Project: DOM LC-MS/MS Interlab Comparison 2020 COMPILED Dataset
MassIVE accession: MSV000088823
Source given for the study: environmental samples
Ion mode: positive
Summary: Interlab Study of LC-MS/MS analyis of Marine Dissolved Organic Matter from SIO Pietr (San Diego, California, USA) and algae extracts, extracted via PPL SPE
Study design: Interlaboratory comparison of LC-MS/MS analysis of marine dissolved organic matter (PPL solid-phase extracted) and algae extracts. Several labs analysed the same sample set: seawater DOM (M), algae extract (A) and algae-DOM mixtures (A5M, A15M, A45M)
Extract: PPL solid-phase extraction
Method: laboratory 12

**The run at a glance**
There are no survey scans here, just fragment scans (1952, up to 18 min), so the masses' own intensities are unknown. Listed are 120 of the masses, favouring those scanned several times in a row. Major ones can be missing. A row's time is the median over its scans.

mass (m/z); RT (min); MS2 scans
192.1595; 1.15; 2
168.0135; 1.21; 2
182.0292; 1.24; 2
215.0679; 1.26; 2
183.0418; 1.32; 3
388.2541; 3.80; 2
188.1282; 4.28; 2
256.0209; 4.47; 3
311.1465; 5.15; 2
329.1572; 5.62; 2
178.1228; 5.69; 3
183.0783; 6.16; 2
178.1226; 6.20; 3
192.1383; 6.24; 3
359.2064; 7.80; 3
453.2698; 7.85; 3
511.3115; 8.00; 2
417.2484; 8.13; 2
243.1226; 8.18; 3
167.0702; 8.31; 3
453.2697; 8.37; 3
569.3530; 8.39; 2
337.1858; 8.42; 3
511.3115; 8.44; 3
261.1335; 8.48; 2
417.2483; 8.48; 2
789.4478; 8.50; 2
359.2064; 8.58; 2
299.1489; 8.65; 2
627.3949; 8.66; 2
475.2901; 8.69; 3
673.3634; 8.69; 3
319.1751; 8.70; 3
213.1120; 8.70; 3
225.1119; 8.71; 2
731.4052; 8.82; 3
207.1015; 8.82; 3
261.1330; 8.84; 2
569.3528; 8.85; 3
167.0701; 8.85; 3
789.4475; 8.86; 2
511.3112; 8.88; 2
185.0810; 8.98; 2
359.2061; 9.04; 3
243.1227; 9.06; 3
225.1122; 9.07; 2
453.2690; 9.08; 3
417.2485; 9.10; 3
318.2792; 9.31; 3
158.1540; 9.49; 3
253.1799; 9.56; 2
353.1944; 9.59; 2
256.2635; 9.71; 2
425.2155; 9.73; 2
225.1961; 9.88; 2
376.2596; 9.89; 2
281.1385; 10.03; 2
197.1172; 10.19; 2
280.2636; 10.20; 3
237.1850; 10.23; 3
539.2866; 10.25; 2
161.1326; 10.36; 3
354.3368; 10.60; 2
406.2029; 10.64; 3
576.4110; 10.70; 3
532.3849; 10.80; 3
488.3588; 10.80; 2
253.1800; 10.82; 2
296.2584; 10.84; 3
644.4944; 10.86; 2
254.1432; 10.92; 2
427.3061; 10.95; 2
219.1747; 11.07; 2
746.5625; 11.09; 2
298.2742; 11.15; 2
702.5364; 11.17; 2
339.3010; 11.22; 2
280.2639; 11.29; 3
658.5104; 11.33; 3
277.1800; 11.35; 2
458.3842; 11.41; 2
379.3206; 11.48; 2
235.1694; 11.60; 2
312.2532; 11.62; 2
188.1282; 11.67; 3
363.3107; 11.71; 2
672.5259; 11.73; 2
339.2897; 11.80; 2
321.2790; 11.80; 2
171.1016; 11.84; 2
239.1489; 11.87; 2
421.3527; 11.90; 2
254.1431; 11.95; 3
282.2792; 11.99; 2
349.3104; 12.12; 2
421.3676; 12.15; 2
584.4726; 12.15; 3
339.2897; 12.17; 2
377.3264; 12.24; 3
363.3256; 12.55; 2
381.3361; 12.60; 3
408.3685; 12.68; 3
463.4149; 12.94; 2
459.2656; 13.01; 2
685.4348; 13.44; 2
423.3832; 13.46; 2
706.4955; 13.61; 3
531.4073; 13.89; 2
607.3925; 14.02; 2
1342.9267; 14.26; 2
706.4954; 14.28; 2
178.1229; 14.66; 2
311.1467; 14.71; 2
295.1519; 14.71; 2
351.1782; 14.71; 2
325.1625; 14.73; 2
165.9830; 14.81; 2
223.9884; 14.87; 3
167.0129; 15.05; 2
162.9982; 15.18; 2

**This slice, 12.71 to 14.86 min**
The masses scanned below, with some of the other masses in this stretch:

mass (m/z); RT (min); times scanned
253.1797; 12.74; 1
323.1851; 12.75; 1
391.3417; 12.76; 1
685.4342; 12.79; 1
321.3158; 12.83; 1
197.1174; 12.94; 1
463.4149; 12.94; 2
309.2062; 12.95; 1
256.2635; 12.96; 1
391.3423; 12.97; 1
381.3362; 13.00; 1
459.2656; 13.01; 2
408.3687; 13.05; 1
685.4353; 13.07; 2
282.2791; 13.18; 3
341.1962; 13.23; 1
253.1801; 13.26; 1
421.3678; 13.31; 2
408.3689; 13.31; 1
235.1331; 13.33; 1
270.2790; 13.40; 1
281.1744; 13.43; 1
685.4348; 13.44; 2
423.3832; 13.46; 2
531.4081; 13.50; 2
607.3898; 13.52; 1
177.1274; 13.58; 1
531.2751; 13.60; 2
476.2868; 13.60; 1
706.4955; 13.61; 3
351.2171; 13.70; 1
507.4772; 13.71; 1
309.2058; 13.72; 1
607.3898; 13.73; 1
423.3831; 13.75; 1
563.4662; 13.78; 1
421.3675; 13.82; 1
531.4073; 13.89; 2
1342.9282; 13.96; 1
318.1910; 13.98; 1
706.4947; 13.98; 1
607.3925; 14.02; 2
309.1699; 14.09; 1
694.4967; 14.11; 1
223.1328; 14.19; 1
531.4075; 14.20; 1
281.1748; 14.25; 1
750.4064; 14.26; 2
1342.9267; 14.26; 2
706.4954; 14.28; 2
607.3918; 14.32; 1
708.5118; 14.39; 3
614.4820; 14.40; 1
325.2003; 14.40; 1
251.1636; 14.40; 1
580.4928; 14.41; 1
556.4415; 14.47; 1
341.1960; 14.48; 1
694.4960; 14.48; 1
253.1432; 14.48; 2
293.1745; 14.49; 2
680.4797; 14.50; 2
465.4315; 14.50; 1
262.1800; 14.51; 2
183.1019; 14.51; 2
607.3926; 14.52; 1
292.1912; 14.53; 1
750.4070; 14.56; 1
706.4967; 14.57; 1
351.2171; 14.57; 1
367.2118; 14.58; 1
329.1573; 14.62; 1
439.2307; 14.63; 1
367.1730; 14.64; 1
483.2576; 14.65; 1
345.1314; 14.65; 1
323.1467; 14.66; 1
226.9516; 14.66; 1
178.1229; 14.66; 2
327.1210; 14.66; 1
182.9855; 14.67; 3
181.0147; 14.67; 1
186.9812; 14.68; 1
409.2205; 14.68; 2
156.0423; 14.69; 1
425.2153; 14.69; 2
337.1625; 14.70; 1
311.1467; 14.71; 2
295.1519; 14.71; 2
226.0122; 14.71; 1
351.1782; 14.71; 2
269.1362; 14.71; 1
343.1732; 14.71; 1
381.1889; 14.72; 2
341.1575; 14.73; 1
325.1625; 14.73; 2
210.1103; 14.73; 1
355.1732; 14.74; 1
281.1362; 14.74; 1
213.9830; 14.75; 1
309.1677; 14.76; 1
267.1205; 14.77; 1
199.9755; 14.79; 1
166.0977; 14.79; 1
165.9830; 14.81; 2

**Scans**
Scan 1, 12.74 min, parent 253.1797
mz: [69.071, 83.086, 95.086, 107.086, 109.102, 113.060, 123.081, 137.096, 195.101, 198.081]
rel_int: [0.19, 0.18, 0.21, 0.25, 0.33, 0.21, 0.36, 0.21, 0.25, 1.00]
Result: Composition C15H25O3+; not identified further.
Fragment ions:
  69.071: C5H9+
  83.086: C6H11+
  95.086: C7H11+
  107.086: C8H11+
  109.102: C8H13+
  113.060: C6H9O2+
  195.101: C11H15O3+ (loss of C4H10)

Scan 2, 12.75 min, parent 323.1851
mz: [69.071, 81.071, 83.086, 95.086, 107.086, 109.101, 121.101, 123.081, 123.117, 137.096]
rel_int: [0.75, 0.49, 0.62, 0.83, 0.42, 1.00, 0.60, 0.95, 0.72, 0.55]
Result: Low-mass fragments fit 83.086 C6H11+, 69.071 C5H9+. Candidate ion formulas, none certain: C18H27O5+, score 0.45. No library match.

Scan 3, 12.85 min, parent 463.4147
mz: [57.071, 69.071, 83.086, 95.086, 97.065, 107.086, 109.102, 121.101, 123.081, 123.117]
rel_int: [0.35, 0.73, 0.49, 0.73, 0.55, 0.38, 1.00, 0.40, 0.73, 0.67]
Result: Best ion formula, uncertain: C30H55O3+.
Fragment ions:
  57.071: C4H9+
  69.071: C5H9+
  83.086: C6H11+
  95.086: C7H11+
  97.065: C6H9O+
  107.086: C8H11+
  109.102: C8H13+

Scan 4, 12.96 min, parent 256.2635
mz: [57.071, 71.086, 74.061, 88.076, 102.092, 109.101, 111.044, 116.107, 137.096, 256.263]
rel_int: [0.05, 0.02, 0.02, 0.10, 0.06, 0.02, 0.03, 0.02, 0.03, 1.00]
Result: Tentative: Palmitamide (C16H33NO, [M+H]+), C(CCCCCCCCCC)CCCCC(N)=O, or a close isomer. Lipid shorthand: FA 16:0 amide. Chain isomers are possible.
Fragment ions:
  57.071: C4H9+
  71.086: C5H11+
  74.061: C3H8NO+
  88.076: C4H10NO+
  102.092: C5H12NO+
  116.107: C6H14NO+
  256.263: C16H34NO+ precursor

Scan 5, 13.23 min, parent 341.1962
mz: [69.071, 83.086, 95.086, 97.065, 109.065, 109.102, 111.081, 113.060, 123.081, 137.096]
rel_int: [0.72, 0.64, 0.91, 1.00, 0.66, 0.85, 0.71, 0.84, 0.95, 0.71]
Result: Best ion formula, uncertain: C18H29O6+.
Fragment ions:
  69.071: C5H9+
  83.086: C6H11+
  95.086: C7H11+
  97.065: C6H9O+
  109.065: C7H9O+
  109.102: C8H13+
  111.081: C7H11O+
  113.060: C6H9O2+

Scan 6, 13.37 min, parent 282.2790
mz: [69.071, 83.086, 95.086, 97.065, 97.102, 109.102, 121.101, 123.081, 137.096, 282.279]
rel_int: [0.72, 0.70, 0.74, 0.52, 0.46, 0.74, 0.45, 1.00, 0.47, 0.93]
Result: Composition C18H36NO+; not identified further. Possibly formed in the source.
Fragment ions:
  69.071: C5H9+
  83.086: C6H11+
  95.086: C7H11+
  97.065: C6H9O+
  97.102: C7H13+
  109.102: C8H13+
  282.279: C18H36NO+ precursor

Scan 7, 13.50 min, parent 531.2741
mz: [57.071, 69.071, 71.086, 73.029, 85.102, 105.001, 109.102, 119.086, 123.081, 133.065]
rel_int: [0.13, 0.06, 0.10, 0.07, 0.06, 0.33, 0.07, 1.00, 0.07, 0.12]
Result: Low-mass fragments fit 85.102 C6H13+, 73.029 C3H5O2+, 71.086 C5H11+, 69.071 C5H9+, 57.071 C4H9+. Formula: undetermined. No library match.

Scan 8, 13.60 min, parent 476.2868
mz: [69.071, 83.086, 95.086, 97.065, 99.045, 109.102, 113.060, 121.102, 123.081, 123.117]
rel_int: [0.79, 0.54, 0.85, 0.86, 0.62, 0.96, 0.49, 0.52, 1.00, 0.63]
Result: Best ion formula, uncertain: C23H42NO9+.
Fragment ions:
  69.071: C5H9+
  83.086: C6H11+
  95.086: C7H11+
  97.065: C6H9O+
  99.045: C5H7O2+
  109.102: C8H13+
  113.060: C6H9O2+

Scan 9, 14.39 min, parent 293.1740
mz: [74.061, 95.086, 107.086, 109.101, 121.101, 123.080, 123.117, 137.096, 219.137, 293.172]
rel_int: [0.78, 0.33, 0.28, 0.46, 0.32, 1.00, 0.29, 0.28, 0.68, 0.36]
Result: C17H25O4+; most likely C17H24O4 as [M+H]+. No structure assigned.
Fragment ions:
  95.086: C7H11+
  107.086: C8H11+
  109.101: C8H13+
  219.137: C14H19O2+ (loss of C3H6O2)
  293.172: C17H25O4+ precursor

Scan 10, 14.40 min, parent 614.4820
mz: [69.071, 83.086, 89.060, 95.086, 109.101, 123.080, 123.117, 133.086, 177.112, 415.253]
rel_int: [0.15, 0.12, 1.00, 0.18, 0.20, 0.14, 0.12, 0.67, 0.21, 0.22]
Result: Best ion formula, uncertain: C31H68NO10+. This scan alone may not settle the call.
Candidates for C31H64O10 [M+NH4]+, with the chance of each:
  CCCCCCCCCCCCCOCCOCCOCCOCCOCCOCCOCCOCCOCCO: 0.19
  not listed: 0.81
Fragment ions:
  69.071: C5H9+
  83.086: C6H11+
  89.060: C4H9O2+
  95.086: C7H11+
  109.101: C8H13+
  133.086: C6H13O3+
  177.112: C8H17O4+
  415.253: C18H39O10+

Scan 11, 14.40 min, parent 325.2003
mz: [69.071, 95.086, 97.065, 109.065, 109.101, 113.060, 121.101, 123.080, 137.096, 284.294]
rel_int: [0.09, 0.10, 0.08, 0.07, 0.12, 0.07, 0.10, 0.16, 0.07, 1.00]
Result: Low-mass fragments fit 69.071 C5H9+. Formula: undetermined. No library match.

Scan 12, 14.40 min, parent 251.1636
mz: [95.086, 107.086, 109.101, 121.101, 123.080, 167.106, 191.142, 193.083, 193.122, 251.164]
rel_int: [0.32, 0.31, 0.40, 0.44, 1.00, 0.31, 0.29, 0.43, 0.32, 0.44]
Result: C15H23O3+; most likely C15H22O3 as [M+H]+. No structure assigned.
Fragment ions:
  95.086: C7H11+
  107.086: C8H11+
  109.101: C8H13+
  167.106: C10H15O2+ (loss of C5H8O)
  191.142: C13H19O+ (loss of C2H4O2)
  193.122: C12H17O2+ (loss of C3H6O)
  251.164: C15H23O3+ precursor

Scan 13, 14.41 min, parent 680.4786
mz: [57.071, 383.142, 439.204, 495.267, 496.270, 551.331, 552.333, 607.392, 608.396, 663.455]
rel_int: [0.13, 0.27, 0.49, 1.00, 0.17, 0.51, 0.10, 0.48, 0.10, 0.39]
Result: Likely Tris(2,4-di-tert-butylphenyl)phosphate, CC(C)(C)c1ccc(OP(=O)(Oc2ccc(C(C)(C)C)cc2C(C)(C)C)Oc2ccc(C(C)(C)C)cc2C(C)(C)C)c(C(C)(C)C)c1 (C42H63O4P, [M+NH4]+). Likely class: Organic phosphoric acids and derivatives.
Candidates for C42H63O4P [M+NH4]+, with the chance of each:
  Tris(2,4-di-tert-butylphenyl)phosphate, CC(C)(C)c1ccc(OP(=O)(Oc2ccc(C(C)(C)C)cc2C(C)(C)C)Oc2ccc(C(C)(C)C)cc2C(C)(C)C)c(C(C)(C)C)c1: 0.84
  not listed: 0.16
Fragment ions:
  57.071: C4H9+ (piece *C(C)(C)C)
  383.142: C22H24O4P+
  439.204: C26H32O4P+
  495.267: C30H40O4P+
  551.331: C34H48O4P+
  607.392: C38H56O4P+ (loss of C4H11N)
  663.455: C42H64O4P+ (loss of NH3)

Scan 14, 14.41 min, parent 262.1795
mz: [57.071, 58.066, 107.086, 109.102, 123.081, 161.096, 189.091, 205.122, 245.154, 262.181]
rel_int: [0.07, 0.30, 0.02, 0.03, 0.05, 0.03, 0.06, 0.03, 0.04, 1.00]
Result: Best ion formula, uncertain: C16H24NO2+.
Fragment ions:
  57.071: C4H9+
  58.066: C3H8N+
  107.086: C8H11+
  109.102: C8H13+
  161.096: C11H13O+
  189.091: C12H13O2+ (loss of C4H11N)
  205.122: C13H17O2+ (loss of C3H7N)
  245.154: C16H21O2+ (loss of NH3)
  262.181: C16H24NO2+ precursor

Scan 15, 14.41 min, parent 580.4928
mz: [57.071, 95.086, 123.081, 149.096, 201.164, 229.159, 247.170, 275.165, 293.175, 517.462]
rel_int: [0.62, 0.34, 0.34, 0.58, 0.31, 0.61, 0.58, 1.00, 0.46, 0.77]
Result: C35H66NO5+; most likely C35H62O5 as [M+NH4]+. No structure assigned.
Fragment ions:
  57.071: C4H9+
  95.086: C7H11+
  149.096: C10H13O+
  201.164: C15H21+
  229.159: C16H21O+
  247.170: C16H23O2+
  275.165: C17H23O3+
  293.175: C17H25O4+
  517.462: C34H61O3+ (loss of CH5NO2)

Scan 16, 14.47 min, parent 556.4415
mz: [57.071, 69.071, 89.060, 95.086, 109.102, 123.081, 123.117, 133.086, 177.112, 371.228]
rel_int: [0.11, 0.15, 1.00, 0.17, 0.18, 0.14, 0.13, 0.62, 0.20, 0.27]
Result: C28H62NO9+; most likely C28H58O9 as [M+NH4]+. No structure assigned.
Candidates for C28H58O9 [M+NH4]+, with the chance of each:
  Octaethylene glycol monododecyl ether, CCCCCCCCCCCCOCCOCCOCCOCCOCCOCCOCCOCCO: 0.49
  CCCCCCOCCOCCOCCOCCOCCOCCOCCOCCOCCCCCC: 0.04
  CCCCCCCCCCCCC(O)COCCOCCOCCOCCOCCOCCOCCO: 0.04
  not listed: 0.43
Fragment ions:
  57.071: C4H9+
  69.071: C5H9+
  89.060: C4H9O2+
  95.086: C7H11+
  109.102: C8H13+
  133.086: C6H13O3+
  177.112: C8H17O4+
  371.228: C16H35O9+

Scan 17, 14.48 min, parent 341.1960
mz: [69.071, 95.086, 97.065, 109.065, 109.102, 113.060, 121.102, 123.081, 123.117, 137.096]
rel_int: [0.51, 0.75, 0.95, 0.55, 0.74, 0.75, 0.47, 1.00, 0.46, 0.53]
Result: Best ion formula, uncertain: C18H29O6+.
Fragment ions:
  69.071: C5H9+
  95.086: C7H11+
  97.065: C6H9O+
  109.065: C7H9O+
  109.102: C8H13+
  113.060: C6H9O2+

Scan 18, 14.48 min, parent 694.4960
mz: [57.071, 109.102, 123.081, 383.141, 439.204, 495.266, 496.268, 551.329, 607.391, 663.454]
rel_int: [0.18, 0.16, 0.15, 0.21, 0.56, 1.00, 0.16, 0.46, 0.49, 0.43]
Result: Losses from the precursor: CH5N to 663.454. Low-mass fragments fit 57.071 C4H9+. Formula: undetermined. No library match.

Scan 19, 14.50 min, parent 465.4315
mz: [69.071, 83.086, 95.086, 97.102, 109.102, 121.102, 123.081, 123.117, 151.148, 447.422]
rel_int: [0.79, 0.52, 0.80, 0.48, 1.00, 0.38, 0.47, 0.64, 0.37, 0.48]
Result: Best ion formula, uncertain: C30H57O3+.
Fragment ions:
  69.071: C5H9+
  83.086: C6H11+
  95.086: C7H11+
  97.102: C7H13+
  109.102: C8H13+
  151.148: C11H19+
  447.422: C30H55O2+ (loss of H2O)

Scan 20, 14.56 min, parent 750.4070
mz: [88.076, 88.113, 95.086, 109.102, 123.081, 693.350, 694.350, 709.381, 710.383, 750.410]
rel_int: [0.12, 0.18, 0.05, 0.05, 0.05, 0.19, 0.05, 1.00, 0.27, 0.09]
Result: Low-mass fragments fit 88.113 C5H14N+, 88.076 C4H10NO+. Candidate ion formulas, none certain: C39H60NO13+, score 0.10. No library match.

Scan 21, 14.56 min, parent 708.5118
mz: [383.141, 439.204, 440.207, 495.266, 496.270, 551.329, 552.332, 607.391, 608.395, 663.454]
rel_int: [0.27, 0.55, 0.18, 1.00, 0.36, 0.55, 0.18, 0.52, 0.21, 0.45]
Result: Losses from the precursor: C2H7N to 663.454. Formula: undetermined. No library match.

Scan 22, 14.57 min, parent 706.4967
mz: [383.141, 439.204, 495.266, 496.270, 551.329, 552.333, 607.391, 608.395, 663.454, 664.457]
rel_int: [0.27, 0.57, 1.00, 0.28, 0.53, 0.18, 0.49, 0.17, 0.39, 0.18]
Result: Formula: undetermined. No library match.

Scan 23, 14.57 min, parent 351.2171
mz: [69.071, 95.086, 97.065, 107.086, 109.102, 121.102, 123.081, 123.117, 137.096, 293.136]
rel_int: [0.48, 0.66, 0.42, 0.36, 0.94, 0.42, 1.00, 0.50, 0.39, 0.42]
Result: Low-mass fragments fit 69.071 C5H9+. Candidate ion formulas, none certain: C20H31O5+, score 0.47. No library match.

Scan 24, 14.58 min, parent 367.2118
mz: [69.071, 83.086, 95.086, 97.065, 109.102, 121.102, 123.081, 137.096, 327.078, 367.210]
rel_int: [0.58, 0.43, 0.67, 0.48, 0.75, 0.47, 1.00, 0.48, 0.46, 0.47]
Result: Best ion formula, uncertain: C20H31O6+.
Fragment ions:
  69.071: C5H9+
  83.086: C6H11+
  95.086: C7H11+
  97.065: C6H9O+
  109.102: C8H13+
  367.210: C20H31O6+ precursor

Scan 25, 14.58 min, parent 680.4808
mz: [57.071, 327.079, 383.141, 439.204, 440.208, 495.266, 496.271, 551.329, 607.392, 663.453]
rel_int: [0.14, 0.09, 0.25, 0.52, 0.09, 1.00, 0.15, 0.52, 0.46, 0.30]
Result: Likely Tris(2,4-di-tert-butylphenyl)phosphate, CC(C)(C)c1ccc(OP(=O)(Oc2ccc(C(C)(C)C)cc2C(C)(C)C)Oc2ccc(C(C)(C)C)cc2C(C)(C)C)c(C(C)(C)C)c1 (C42H63O4P, [M+NH4]+). Likely class: Organic phosphoric acids and derivatives.
Candidates for C42H63O4P [M+NH4]+, with the chance of each:
  Tris(2,4-di-tert-butylphenyl)phosphate, CC(C)(C)c1ccc(OP(=O)(Oc2ccc(C(C)(C)C)cc2C(C)(C)C)Oc2ccc(C(C)(C)C)cc2C(C)(C)C)c(C(C)(C)C)c1: 0.84
  not listed: 0.16
Fragment ions:
  57.071: C4H9+ (piece *C(C)(C)C)
  383.141: C22H24O4P+
  439.204: C26H32O4P+
  495.266: C30H40O4P+
  551.329: C34H48O4P+
  607.392: C38H56O4P+ (loss of C4H11N)
  663.453: C42H64O4P+ (loss of NH3)

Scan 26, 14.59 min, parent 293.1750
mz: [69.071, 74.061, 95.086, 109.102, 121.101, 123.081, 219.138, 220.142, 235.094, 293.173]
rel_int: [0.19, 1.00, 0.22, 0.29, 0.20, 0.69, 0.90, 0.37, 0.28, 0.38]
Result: C17H25O4+; most likely C17H24O4 as [M+H]+. No structure assigned.
Fragment ions:
  69.071: C5H9+
  95.086: C7H11+
  109.102: C8H13+
  219.138: C14H19O2+ (loss of C3H6O2)
  293.173: C17H25O4+ precursor

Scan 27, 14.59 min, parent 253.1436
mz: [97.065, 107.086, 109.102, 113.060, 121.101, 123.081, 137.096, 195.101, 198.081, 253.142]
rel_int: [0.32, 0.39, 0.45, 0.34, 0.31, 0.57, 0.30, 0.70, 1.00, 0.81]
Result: Best ion formula, uncertain: C14H21O4+.
Candidates for C14H20O4 [M+H]+, with the chance of each:
  Flavesone, CC(C)C(=O)C1C(=O)C(C)(C)C(=O)C(C)(C)C1=O: 0.10
  not listed: 0.90
Fragment ions:
  97.065: C6H9O+
  107.086: C8H11+
  109.102: C8H13+
  113.060: C6H9O2+
  195.101: C11H15O3+ (loss of C3H6O)
  253.142: C14H21O4+ precursor

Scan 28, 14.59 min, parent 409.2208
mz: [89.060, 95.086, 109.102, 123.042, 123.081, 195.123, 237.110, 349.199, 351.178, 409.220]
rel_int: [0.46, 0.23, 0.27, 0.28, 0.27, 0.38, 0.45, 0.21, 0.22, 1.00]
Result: C20H34NaO7+; most likely C20H34O7 as [M+Na]+. No structure assigned. This scan alone may not settle the call.
Fragment ions:
  89.060: C4H9O2+
  95.086: C7H11+
  109.102: C8H13+
  123.042: C5H8NaO2+
  195.123: C8H19O5+
  237.110: C11H18NaO4+
  349.199: C18H30NaO5+ (loss of C2H4O2)
  409.220: C20H34NaO7+ precursor

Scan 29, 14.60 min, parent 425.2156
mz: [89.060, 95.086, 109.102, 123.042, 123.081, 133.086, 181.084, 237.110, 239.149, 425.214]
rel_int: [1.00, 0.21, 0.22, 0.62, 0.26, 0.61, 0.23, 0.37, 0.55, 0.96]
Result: Best ion formula, uncertain: C20H34NaO8+. This spectrum alone may not be enough to confirm it.
Fragment ions:
  89.060: C4H9O2+
  95.086: C7H11+
  109.102: C8H13+
  123.042: C5H8NaO2+
  133.086: C6H13O3+
  181.084: C8H14NaO3+
  237.110: C11H18NaO4+
  239.149: C10H23O6+
  425.214: C20H34NaO8+ precursor

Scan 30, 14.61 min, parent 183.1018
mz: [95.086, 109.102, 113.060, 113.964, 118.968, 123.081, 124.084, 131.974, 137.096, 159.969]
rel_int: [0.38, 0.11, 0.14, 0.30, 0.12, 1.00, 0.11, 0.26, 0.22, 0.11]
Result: C10H15O3+; most likely C10H14O3 as [M+H]+. No structure assigned.
Fragment ions:
  95.086: C7H11+ (loss of C3H4O3)
  109.102: C8H13+ (loss of C2H2O3)
  113.060: C6H9O2+ (loss of C4H6O)

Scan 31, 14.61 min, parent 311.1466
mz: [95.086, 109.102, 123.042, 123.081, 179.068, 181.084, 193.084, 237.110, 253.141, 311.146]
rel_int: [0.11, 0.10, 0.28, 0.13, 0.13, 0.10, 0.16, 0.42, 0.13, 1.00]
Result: Best ion formula, uncertain: C14H24NaO6+.
Fragment ions:
  95.086: C7H11+
  109.102: C8H13+
  123.042: C5H8NaO2+
  179.068: C8H12NaO3+
  181.084: C8H14NaO3+
  193.084: C9H14NaO3+
  237.110: C11H18NaO4+ (loss of C3H6O2)
  253.141: C12H22NaO4+ (loss of C2H2O2)
  311.146: C14H24NaO6+ precursor

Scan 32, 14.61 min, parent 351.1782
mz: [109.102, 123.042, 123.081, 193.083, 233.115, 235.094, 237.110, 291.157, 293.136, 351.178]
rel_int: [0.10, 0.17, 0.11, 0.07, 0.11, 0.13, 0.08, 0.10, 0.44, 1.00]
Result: Best ion formula, uncertain: C17H28NaO6+. This ion alone may not settle the call.
Fragment ions:
  109.102: C8H13+
  123.042: C5H8NaO2+
  193.083: C9H14NaO3+
  233.115: C12H18NaO3+
  235.094: C11H16NaO4+
  237.110: C11H18NaO4+
  291.157: C15H24NaO4+ (loss of C2H4O2)
  351.178: C17H28NaO6+ precursor

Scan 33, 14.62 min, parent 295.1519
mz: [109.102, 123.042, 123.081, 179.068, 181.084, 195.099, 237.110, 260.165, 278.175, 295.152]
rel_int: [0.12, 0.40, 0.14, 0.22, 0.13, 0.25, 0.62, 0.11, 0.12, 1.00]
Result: Best ion formula, uncertain: C14H24NaO5+.
Fragment ions:
  109.102: C8H13+
  123.042: C5H8NaO2+
  179.068: C8H12NaO3+
  181.084: C8H14NaO3+
  195.099: C9H16NaO3+
  237.110: C11H18NaO4+ (loss of C3H6O)
  295.152: C14H24NaO5+ precursor

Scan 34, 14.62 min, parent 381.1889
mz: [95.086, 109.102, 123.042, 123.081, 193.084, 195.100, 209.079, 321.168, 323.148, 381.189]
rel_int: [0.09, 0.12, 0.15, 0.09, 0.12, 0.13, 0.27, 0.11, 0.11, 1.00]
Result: C18H30NaO7+; most likely C18H30O7 as [M+Na]+. No structure assigned.
Fragment ions:
  95.086: C7H11+
  109.102: C8H13+
  123.042: C5H8NaO2+
  193.084: C9H14NaO3+
  195.100: C9H16NaO3+
  209.079: C9H14NaO4+
  321.168: C16H26NaO5+ (loss of C2H4O2)
  381.189: C18H30NaO7+ precursor

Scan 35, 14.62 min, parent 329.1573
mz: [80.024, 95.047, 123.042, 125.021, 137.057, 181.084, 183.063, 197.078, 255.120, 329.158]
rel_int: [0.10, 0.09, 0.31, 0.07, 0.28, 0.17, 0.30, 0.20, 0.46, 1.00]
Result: C14H26NaO7+; most likely C14H26O7 as [M+Na]+. No structure assigned.
Fragment ions:
  95.047: C4H8NaO+
  123.042: C5H8NaO2+
  125.021: C4H6NaO3+
  137.057: C6H10NaO2+
  181.084: C8H14NaO3+
  183.063: C7H12NaO4+
  197.078: C8H14NaO4+
  255.120: C11H20NaO5+ (loss of C3H6O2)
  329.158: C14H26NaO7+ precursor

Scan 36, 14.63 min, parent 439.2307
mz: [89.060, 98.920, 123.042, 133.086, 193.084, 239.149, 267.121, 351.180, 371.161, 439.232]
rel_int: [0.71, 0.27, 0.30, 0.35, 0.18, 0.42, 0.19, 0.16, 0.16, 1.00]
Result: C21H36NaO8+; most likely C21H36O8 as [M+Na]+. No structure assigned. This scan alone may not settle the call.
Fragment ions:
  89.060: C4H9O2+
  123.042: C5H8NaO2+
  133.086: C6H13O3+
  193.084: C9H14NaO3+
  239.149: C10H23O6+
  439.232: C21H36NaO8+ precursor

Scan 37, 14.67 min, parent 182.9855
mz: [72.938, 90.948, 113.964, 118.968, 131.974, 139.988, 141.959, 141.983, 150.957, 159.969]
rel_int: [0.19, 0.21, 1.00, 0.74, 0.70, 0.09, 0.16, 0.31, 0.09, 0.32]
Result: Likely inorganic or metal-containing ion.

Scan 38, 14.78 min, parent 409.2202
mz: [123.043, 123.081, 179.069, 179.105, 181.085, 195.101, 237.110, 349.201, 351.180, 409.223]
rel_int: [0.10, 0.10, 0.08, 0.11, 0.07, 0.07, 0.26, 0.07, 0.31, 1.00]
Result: C20H34NaO7+; most likely C20H34O7 as [M+Na]+. No structure assigned. This scan alone may not settle the call.
Fragment ions:
  179.069: C8H12NaO3+
  237.110: C11H18NaO4+
  349.201: C18H30NaO5+ (loss of C2H4O2)
  409.223: C20H34NaO7+ precursor

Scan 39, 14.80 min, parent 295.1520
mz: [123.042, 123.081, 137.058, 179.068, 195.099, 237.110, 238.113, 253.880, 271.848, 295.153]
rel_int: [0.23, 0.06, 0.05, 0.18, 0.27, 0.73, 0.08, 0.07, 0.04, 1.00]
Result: C14H24NaO5+; most likely C14H24O5 as [M+Na]+. No structure assigned.
Candidates for C14H24O5 [M+Na]+, with the chance of each:
  CC(CC1COC(C)(C)O1)C1OC(C)(C)OC1C=O: 0.10
  CC=CC1OC(C)(C)OC1C(O)C1COC(C)(C)O1: 0.05
  not listed: 0.85
Fragment ions:
  123.042: C5H8NaO2+
  137.058: C6H10NaO2+
  179.068: C8H12NaO3+
  195.099: C9H16NaO3+
  237.110: C11H18NaO4+ (loss of C3H6O)
  295.153: C14H24NaO5+ precursor

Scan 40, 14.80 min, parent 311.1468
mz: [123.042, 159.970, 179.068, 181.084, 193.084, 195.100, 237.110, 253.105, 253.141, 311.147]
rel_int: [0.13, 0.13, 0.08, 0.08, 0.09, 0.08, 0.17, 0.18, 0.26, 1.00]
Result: C14H24NaO6+; most likely C14H24O6 as [M+Na]+. No structure assigned.
Fragment ions:
  123.042: C5H8NaO2+
  179.068: C8H12NaO3+
  181.084: C8H14NaO3+
  193.084: C9H14NaO3+
  195.100: C9H16NaO3+
  237.110: C11H18NaO4+ (loss of C3H6O2)
  311.147: C14H24NaO6+ precursor

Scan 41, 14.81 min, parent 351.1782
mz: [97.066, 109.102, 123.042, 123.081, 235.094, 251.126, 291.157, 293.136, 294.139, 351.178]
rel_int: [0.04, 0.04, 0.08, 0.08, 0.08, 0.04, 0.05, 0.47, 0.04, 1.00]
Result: C17H28NaO6+; most likely C17H28O6 as [M+Na]+. No structure assigned.
Fragment ions:
  97.066: C6H9O+
  109.102: C8H13+
  123.042: C5H8NaO2+
  235.094: C11H16NaO4+
  251.126: C12H20NaO4+
  291.157: C15H24NaO4+ (loss of C2H4O2)
  351.178: C17H28NaO6+ precursor

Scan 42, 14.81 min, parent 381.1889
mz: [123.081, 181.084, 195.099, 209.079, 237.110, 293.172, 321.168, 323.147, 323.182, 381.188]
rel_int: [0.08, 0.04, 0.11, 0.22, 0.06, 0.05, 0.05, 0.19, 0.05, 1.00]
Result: Best ion formula, uncertain: C18H30NaO7+.
Fragment ions:
  181.084: C8H14NaO3+
  195.099: C9H16NaO3+
  209.079: C9H14NaO4+
  237.110: C11H18NaO4+
  293.172: C15H26NaO4+ (loss of C3H4O3)
  321.168: C16H26NaO5+ (loss of C2H4O2)
  323.182: C16H28NaO5+ (loss of C2H2O2)
  381.188: C18H30NaO7+ precursor

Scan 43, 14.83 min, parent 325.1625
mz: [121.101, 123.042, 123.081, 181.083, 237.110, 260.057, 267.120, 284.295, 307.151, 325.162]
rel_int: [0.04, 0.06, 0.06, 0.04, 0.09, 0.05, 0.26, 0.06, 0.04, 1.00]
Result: C15H26NaO6+; most likely C15H26O6 as [M+Na]+. No structure assigned.
Fragment ions:
  123.042: C5H8NaO2+
  181.083: C8H14NaO3+
  237.110: C11H18NaO4+ (loss of C4H8O2)
  267.120: C12H20NaO5+ (loss of C3H6O)
  307.151: C15H24NaO5+ (loss of H2O)
  325.162: C15H26NaO6+ precursor

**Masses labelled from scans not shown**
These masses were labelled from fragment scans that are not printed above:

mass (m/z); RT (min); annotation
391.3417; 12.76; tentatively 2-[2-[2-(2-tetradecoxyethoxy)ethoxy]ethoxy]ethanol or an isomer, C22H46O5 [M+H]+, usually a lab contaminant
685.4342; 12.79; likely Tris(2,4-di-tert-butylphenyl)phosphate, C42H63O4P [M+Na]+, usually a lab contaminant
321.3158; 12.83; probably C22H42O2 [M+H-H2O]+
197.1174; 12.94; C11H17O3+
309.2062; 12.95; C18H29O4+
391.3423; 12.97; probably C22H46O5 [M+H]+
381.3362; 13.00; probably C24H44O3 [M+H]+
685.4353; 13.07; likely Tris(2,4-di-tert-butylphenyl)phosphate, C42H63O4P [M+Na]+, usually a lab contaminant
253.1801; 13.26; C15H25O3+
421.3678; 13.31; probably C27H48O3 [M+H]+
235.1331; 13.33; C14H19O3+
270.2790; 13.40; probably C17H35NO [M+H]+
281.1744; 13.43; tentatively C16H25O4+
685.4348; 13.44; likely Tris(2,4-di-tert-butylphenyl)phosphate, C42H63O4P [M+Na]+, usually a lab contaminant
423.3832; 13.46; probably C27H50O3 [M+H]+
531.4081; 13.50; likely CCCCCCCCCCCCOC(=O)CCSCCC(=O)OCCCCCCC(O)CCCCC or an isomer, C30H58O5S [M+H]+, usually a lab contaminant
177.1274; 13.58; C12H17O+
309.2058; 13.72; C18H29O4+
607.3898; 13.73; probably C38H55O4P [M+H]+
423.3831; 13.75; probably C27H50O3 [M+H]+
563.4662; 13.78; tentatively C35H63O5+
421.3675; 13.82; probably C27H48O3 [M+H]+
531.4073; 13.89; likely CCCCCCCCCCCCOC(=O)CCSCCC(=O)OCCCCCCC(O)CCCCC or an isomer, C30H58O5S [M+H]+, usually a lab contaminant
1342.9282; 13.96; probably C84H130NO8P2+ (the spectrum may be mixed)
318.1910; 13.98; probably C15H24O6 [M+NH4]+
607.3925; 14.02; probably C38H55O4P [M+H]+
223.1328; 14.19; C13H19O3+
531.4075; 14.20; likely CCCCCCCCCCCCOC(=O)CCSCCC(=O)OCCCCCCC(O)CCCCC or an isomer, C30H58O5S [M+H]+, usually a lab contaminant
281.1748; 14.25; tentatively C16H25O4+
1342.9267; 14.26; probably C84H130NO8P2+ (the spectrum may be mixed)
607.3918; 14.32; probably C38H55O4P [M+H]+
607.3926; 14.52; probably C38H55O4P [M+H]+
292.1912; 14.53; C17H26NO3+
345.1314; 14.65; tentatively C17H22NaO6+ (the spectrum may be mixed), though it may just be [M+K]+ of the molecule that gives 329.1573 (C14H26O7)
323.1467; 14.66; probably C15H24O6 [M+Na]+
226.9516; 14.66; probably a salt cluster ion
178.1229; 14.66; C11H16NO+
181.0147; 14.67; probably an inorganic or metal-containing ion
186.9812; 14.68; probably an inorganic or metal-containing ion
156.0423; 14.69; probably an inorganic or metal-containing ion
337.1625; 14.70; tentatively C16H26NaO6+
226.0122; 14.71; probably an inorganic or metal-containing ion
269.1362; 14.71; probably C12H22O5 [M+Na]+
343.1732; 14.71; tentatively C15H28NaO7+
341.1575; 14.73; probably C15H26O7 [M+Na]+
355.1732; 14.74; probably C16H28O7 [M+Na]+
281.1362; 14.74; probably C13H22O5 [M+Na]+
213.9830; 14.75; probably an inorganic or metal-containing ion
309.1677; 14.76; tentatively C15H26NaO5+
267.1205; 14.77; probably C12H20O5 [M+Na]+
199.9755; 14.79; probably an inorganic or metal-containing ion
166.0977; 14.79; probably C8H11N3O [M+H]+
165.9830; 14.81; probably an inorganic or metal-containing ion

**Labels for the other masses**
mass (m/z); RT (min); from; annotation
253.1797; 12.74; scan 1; C15H25O3+
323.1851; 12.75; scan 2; unknown
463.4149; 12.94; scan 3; tentatively C30H55O3+
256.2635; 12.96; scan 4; tentatively Palmitamide or an isomer, C16H33NO [M+H]+, usually a lab contaminant
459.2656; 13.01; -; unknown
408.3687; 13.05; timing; probably [M+NH4]+ of the molecule that gives 391.3423 (C22H46O5)
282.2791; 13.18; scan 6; C18H36NO+
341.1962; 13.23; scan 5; tentatively C18H29O6+
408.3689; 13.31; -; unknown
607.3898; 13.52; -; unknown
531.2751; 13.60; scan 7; unknown
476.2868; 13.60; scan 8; tentatively C23H42NO9+
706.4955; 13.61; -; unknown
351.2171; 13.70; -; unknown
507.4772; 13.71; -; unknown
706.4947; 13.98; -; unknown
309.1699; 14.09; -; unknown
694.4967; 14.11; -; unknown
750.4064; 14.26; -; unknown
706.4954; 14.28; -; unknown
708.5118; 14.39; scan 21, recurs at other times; unknown (perhaps background, or a peak's tail)
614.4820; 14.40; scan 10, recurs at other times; tentatively C31H68NO10+ (perhaps background, or a peak's tail)
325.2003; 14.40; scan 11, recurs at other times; unknown (perhaps background, or a peak's tail)
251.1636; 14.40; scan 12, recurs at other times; probably C15H22O3 [M+H]+ (perhaps background, or a peak's tail)
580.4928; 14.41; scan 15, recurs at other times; probably C35H62O5 [M+NH4]+ (perhaps background, or a peak's tail)
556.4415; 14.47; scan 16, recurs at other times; probably C28H58O9 [M+NH4]+ (perhaps background, or a peak's tail)
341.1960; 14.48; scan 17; tentatively C18H29O6+
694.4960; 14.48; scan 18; unknown
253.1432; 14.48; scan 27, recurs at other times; tentatively C14H21O4+ (perhaps background, or a peak's tail)
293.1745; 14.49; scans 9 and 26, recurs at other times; probably C17H24O4 [M+H]+ (perhaps background, or a peak's tail)
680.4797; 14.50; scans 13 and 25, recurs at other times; likely Tris(2,4-di-tert-butylphenyl)phosphate, C42H63O4P [M+NH4]+, usually a lab contaminant (perhaps background, or a peak's tail)
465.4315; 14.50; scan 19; tentatively C30H57O3+
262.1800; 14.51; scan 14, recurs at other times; tentatively C16H24NO2+ (perhaps background, or a peak's tail)
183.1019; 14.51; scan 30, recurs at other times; probably C10H14O3 [M+H]+ (perhaps background, or a peak's tail)
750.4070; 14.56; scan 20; unknown
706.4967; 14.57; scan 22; unknown
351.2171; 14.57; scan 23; unknown
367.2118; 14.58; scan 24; tentatively C20H31O6+
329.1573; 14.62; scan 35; probably C14H26O7 [M+Na]+
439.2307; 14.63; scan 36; probably C21H36O8 [M+Na]+
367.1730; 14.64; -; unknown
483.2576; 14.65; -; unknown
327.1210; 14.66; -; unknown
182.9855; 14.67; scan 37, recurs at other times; probably an inorganic or metal-containing ion (perhaps background, or a peak's tail)
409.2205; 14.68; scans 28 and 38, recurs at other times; probably C20H34O7 [M+Na]+ (perhaps background, or a peak's tail)
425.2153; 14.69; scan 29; tentatively C20H34NaO8+
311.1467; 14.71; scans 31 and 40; probably C14H24O6 [M+Na]+
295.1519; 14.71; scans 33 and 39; probably C14H24O5 [M+Na]+
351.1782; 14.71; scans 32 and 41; probably C17H28O6 [M+Na]+
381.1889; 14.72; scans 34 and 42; probably C18H30O7 [M+Na]+
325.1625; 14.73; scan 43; probably C15H26O6 [M+Na]+
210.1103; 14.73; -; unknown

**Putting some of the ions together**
- At 12.97 min, 2 masses probably come from one molecule, C22H46O5: 391.3423 [M+H]+ and 408.3687 [M+NH4]+.